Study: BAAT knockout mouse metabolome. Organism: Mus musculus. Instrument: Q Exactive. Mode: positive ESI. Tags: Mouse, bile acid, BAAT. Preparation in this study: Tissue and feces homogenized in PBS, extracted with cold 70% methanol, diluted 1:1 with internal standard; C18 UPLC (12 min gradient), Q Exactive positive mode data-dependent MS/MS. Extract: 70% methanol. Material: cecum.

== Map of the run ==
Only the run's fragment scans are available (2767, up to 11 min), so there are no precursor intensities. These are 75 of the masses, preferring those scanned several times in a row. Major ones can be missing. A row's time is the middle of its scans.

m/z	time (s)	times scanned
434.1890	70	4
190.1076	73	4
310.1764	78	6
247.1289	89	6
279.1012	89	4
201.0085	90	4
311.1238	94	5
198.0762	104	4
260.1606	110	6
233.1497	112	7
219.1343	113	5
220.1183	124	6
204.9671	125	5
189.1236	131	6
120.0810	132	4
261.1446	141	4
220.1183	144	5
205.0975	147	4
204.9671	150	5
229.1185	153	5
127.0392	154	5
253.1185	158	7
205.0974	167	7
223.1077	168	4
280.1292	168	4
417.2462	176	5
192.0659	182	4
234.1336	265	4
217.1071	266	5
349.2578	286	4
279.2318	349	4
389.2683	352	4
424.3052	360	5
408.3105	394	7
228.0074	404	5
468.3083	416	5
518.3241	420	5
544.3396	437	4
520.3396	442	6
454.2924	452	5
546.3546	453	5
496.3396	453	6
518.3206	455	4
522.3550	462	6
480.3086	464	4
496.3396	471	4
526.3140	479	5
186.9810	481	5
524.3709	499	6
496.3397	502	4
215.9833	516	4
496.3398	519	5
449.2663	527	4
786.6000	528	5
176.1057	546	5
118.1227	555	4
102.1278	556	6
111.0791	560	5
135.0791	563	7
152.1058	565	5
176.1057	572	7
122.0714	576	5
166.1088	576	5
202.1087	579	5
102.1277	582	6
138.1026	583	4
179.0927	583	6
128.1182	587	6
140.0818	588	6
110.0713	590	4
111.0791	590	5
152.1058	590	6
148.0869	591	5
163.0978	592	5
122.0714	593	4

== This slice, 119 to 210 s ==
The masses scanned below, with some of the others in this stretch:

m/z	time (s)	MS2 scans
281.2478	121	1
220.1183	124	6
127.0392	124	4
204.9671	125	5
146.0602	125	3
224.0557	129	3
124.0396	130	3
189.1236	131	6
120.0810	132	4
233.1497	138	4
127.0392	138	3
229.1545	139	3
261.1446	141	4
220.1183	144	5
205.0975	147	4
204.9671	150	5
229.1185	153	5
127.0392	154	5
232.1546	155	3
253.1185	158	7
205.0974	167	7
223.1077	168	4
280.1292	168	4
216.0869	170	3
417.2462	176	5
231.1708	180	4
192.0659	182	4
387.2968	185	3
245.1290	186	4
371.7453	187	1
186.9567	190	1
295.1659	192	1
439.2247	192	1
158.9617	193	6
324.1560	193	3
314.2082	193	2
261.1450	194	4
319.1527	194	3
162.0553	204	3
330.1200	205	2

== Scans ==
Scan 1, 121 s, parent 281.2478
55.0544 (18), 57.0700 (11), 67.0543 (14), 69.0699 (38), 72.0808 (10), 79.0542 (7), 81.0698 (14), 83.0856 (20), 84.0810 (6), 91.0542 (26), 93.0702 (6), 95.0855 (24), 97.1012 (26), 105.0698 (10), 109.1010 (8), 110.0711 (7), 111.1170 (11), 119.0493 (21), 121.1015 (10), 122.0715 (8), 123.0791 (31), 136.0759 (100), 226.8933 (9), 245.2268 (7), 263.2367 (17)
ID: Ion formula C18H33O2+; adduct and structure open.
Peaks:
- 263.2367 C18H31O+
- 245.2268 C18H29+
- 121.1015 C9H13+
- 111.1170 C8H15+
- 109.1010 C8H13+
- 105.0698 C8H9+
- 97.1012 C7H13+
- 95.0855 C7H11+
- 93.0702 C7H9+
- 91.0542 C7H7+
- 83.0856 C6H11+
- 81.0698 C6H9+
- 79.0542 C6H7+
- 69.0699 C5H9+
- 67.0543 C5H7+
- 57.0700 C4H9+
- 55.0544 C4H7+

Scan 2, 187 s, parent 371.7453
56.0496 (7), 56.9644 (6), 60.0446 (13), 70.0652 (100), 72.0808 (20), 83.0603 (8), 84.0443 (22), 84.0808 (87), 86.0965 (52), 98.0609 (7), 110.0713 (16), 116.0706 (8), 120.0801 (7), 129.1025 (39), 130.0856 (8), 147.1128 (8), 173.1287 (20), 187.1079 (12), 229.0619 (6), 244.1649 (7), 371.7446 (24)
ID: Low-mass fragments fit 147.1128 C6H15N2O2+, 129.1025 C6H13N2O+, 116.0706 C5H10NO2+, 110.0713 C5H8N3+, 86.0965 C5H12N+, 84.0808 C5H10N+, 84.0443 C4H6NO+, 83.0603 C4H7N2+, 72.0808 C4H10N+, 70.0652 C4H8N+, 60.0446 C2H6NO+, 56.0496 C3H6N+. Formula: undetermined. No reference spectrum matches.

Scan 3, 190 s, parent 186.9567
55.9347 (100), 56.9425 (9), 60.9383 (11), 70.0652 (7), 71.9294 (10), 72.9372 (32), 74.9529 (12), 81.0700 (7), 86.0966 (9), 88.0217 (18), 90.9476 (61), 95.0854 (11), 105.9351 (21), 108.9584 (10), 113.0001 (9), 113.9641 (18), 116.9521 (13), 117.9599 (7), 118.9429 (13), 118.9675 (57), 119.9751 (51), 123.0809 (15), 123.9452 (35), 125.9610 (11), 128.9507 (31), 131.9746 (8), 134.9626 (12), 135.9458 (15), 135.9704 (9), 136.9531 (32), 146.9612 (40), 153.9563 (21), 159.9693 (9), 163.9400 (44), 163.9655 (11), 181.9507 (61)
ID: Likely inorganic or metal-containing ion.

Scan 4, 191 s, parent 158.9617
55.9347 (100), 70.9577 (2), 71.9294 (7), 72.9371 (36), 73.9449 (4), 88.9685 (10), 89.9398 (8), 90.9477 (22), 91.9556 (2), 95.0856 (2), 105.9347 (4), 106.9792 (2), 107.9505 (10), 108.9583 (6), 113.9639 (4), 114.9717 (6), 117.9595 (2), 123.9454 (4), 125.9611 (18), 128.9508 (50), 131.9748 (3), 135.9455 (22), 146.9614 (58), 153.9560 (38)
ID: Likely salt cluster ion.

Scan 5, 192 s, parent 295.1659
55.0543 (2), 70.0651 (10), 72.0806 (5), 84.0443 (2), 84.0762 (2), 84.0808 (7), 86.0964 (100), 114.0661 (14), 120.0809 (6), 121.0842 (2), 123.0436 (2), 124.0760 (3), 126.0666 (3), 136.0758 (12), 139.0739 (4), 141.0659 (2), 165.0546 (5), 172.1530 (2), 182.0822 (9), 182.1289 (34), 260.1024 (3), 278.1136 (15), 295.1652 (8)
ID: [M+H]+ of C15H22N2O4; probably H-Leu-Tyr-OH, CC(C)CC(N)C(=O)NC(Cc1ccc(O)cc1)C(=O)O or a near isomer. Likely class: Carboxylic acids and derivatives.
Peaks:
- 295.1652 C15H23N2O4+ precursor
- 165.0546 C9H9O3+
- 136.0758 C8H10NO+
- 120.0809 C8H10N+
- 86.0964 C5H12N+
- 84.0808 C5H10N+
- 72.0806 C4H10N+
- 70.0651 C4H8N+

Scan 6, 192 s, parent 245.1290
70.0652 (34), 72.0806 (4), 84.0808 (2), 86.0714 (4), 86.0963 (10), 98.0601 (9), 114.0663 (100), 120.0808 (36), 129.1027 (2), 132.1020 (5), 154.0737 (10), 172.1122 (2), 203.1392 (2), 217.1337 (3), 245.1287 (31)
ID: Ion formula probably C14H17N2O2+.

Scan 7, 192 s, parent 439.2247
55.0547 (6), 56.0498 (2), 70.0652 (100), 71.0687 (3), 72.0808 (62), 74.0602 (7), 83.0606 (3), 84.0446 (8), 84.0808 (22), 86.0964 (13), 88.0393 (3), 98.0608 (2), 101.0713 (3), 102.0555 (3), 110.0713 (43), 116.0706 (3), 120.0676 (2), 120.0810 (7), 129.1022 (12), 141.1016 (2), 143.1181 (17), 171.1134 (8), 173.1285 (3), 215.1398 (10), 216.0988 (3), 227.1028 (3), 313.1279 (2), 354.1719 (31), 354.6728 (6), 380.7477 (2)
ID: Low-mass fragments fit 143.1181 C7H15N2O+, 129.1022 C6H13N2O+, 120.0810 C8H10N+, 110.0713 C5H8N3+, 86.0964 C5H12N+, 84.0808 C5H10N+, 84.0446 C4H6NO+, 74.0602 C3H8NO+, 72.0808 C4H10N+, 70.0652 C4H8N+, 55.0547 C4H7+. Formula: undetermined. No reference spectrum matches.

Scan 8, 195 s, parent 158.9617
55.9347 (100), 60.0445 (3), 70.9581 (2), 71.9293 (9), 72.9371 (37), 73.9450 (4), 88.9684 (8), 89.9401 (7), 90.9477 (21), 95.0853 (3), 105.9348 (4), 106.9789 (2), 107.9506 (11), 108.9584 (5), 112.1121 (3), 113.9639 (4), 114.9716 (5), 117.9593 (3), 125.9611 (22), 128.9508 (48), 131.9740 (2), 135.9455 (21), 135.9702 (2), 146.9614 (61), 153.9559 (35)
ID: Likely salt cluster ion.

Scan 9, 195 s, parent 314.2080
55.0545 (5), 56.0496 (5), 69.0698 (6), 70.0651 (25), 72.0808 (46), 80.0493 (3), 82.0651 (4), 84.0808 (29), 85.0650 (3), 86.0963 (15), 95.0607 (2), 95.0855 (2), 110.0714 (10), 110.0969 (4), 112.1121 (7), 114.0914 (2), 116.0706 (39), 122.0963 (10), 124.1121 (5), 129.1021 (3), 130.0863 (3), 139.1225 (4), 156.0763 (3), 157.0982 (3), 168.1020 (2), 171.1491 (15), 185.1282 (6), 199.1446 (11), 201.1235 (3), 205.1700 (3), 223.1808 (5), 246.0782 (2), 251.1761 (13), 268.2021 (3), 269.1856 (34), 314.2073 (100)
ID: Ion formula probably C15H28N3O4+. A better scan would help confirm this.
Peaks:
- 314.2073 C15H28N3O4+ precursor
- 269.1856 C14H25N2O3+
- 268.2021 C14H26N3O2+
- 251.1761 C14H23N2O2+
- 223.1808 C13H23N2O+
- 205.1700 C13H21N2+
- 201.1235 C9H17N2O3+
- 199.1446 C10H19N2O2+
- 185.1282 C9H17N2O2+
- 171.1491 C9H19N2O+
- 168.1020 C9H14NO2+
- 156.0763 C6H10N3O2+
- 139.1225 C8H15N2+
- 130.0863 C6H12NO2+
- 129.1021 C6H13N2O+
- 124.1121 C8H14N+
- 122.0963 C8H12N+
- 116.0706 C5H10NO2+
- 114.0914 C6H12NO+
- 112.1121 C7H14N+
- 110.0969 C7H12N+
- 110.0714 C5H8N3+
- 95.0855 C7H11+
- 95.0607 C5H7N2+
- 86.0963 C5H12N+
- 85.0650 C5H9O+
- 84.0808 C5H10N+
- 82.0651 C5H8N+
- 80.0493 C5H6N+
- 72.0808 C4H10N+
- 70.0651 C4H8N+
- 69.0698 C5H9+
- 56.0496 C3H6N+
- 55.0545 C4H7+

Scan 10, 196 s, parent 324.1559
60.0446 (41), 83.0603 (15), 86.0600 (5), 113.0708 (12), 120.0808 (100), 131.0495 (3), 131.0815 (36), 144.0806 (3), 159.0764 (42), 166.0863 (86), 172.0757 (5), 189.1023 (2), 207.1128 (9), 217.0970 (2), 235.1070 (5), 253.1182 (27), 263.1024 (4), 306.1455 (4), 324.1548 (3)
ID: [M+H]+ of C15H21N3O5; probably Ala-Ser-Phe, CC(N)C(=O)NC(CO)C(=O)NC(Cc1ccccc1)C(=O)O or a near isomer. Likely class: Polypeptides.
Peaks:
- 324.1548 C15H22N3O5+ precursor
- 306.1455 C15H20N3O4+
- 253.1182 C12H17N2O4+
- 235.1070 C12H15N2O3+
- 207.1128 C11H15N2O2+
- 172.0757 C11H10NO+
- 166.0863 C9H12NO2+
- 159.0764 C6H11N2O3+
- 131.0815 C5H11N2O2+
- 120.0808 C8H10N+
- 113.0708 C5H9N2O+
- 86.0600 C4H8NO+
- 83.0603 C4H7N2+
- 60.0446 C2H6NO+

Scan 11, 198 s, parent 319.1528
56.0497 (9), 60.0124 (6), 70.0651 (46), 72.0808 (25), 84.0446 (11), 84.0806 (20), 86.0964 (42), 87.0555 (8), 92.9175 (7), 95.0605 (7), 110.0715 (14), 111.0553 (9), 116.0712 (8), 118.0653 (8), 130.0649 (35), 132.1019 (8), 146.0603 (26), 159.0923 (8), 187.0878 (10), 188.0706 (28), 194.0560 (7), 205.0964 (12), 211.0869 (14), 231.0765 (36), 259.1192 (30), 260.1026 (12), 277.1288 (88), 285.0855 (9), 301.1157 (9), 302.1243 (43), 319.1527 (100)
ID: Ion formula probably C14H19N6O3+. A better scan would help confirm this.
Peaks:
- 319.1527 C14H19N6O3+ precursor
- 302.1243 C14H16N5O3+
- 277.1288 C13H17N4O3+
- 260.1026 C13H14N3O3+
- 259.1192 C13H15N4O2+
- 231.0765 C12H11N2O3+
- 205.0964 C11H13N2O2+
- 194.0560 C8H8N3O3+
- 188.0706 C11H10NO2+
- 159.0923 C10H11N2+
- 146.0603 C9H8NO+
- 132.1019 C6H14NO2+
- 130.0649 C9H8N+
- 118.0653 C8H8N+
- 116.0712 C5H10NO2+
- 111.0553 C5H7N2O+
- 110.0715 C5H8N3+
- 95.0605 C5H7N2+
- 87.0555 C3H7N2O+
- 86.0964 C5H12N+
- 84.0806 C5H10N+
- 84.0446 C4H6NO+
- 72.0808 C4H10N+
- 70.0651 C4H8N+
- 56.0497 C3H6N+

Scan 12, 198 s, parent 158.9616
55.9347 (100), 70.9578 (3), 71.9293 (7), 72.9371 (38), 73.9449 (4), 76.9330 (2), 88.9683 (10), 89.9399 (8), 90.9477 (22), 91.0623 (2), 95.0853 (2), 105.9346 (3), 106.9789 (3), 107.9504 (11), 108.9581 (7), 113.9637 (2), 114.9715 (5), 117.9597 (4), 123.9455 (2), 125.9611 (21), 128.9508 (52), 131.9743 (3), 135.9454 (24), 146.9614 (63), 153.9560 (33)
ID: Likely salt cluster ion.

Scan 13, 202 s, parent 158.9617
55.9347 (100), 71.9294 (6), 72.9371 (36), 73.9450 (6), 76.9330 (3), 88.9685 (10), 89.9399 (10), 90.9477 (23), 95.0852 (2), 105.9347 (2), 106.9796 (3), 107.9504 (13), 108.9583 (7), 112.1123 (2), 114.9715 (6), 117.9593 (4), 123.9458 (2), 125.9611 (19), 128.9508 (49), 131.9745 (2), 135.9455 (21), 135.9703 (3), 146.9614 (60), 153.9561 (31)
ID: Likely salt cluster ion.

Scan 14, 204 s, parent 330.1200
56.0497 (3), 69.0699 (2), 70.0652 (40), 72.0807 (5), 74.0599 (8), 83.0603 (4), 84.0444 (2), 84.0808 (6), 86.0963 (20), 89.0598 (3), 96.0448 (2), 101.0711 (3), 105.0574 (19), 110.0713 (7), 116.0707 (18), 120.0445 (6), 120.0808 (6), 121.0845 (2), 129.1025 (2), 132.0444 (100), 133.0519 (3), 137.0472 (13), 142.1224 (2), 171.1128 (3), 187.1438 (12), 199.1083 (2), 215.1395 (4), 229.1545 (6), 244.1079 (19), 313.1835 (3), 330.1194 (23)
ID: Likely formula C15H15N5O4 ([M+H]+, ion C15H16N5O4+).
Peaks:
- 330.1194 C15H16N5O4+ precursor
- 244.1079 C13H14N3O2+
- 137.0472 C7H7NO2+•
- 132.0444 C8H6NO+
- 120.0808 C8H10N+
- 120.0445 C7H6NO+
- 116.0707 C5H10NO2+
- 110.0713 C5H8N3+
- 105.0574 C7H7N+•
- 84.0808 C5H10N+
- 74.0599 C3H8NO+
- 72.0807 C4H10N+
- 70.0652 C4H8N+

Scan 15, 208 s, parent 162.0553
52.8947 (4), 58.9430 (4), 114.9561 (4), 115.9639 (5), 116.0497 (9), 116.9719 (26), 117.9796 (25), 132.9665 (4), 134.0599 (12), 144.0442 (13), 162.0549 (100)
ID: Likely formula C9H7NO2 ([M+H]+, ion C9H8NO2+).

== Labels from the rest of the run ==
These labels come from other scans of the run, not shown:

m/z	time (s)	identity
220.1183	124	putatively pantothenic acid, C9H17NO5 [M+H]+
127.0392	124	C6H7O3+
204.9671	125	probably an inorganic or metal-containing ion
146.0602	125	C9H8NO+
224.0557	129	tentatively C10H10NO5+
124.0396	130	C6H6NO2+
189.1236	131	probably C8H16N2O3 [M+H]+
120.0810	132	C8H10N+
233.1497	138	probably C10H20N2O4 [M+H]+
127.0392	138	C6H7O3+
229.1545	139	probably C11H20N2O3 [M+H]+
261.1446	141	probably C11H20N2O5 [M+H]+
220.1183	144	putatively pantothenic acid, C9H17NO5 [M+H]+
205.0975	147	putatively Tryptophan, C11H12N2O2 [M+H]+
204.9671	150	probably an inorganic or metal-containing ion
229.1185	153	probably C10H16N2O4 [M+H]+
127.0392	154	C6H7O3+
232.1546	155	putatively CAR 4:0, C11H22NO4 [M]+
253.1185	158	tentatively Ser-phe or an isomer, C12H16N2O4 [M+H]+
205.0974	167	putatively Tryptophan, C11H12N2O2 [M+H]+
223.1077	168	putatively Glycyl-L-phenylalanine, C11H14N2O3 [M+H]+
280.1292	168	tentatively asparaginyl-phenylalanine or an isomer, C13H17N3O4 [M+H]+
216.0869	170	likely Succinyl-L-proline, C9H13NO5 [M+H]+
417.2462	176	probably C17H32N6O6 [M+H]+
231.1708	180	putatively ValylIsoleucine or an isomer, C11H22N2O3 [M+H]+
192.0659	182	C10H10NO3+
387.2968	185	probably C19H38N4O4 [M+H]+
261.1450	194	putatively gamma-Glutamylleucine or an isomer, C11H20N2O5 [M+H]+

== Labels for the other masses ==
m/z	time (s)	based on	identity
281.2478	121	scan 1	C18H33O2+
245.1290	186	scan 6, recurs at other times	tentatively C14H17N2O2+ (perhaps background, or a peak's tail)
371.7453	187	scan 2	not assigned
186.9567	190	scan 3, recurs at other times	probably an inorganic or metal-containing ion (perhaps background, or a peak's tail)
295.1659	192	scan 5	likely H-Leu-Tyr-OH or an isomer, C15H22N2O4 [M+H]+
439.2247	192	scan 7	not assigned
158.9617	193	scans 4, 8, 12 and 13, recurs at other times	probably a salt cluster ion (perhaps background, or a peak's tail)
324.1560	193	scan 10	likely Ala-Ser-Phe or an isomer, C15H21N3O5 [M+H]+
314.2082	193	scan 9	tentatively C15H28N3O4+
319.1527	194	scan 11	tentatively C14H19N6O3+
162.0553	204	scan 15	probably C9H7NO2 [M+H]+
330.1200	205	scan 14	probably C15H15N5O4 [M+H]+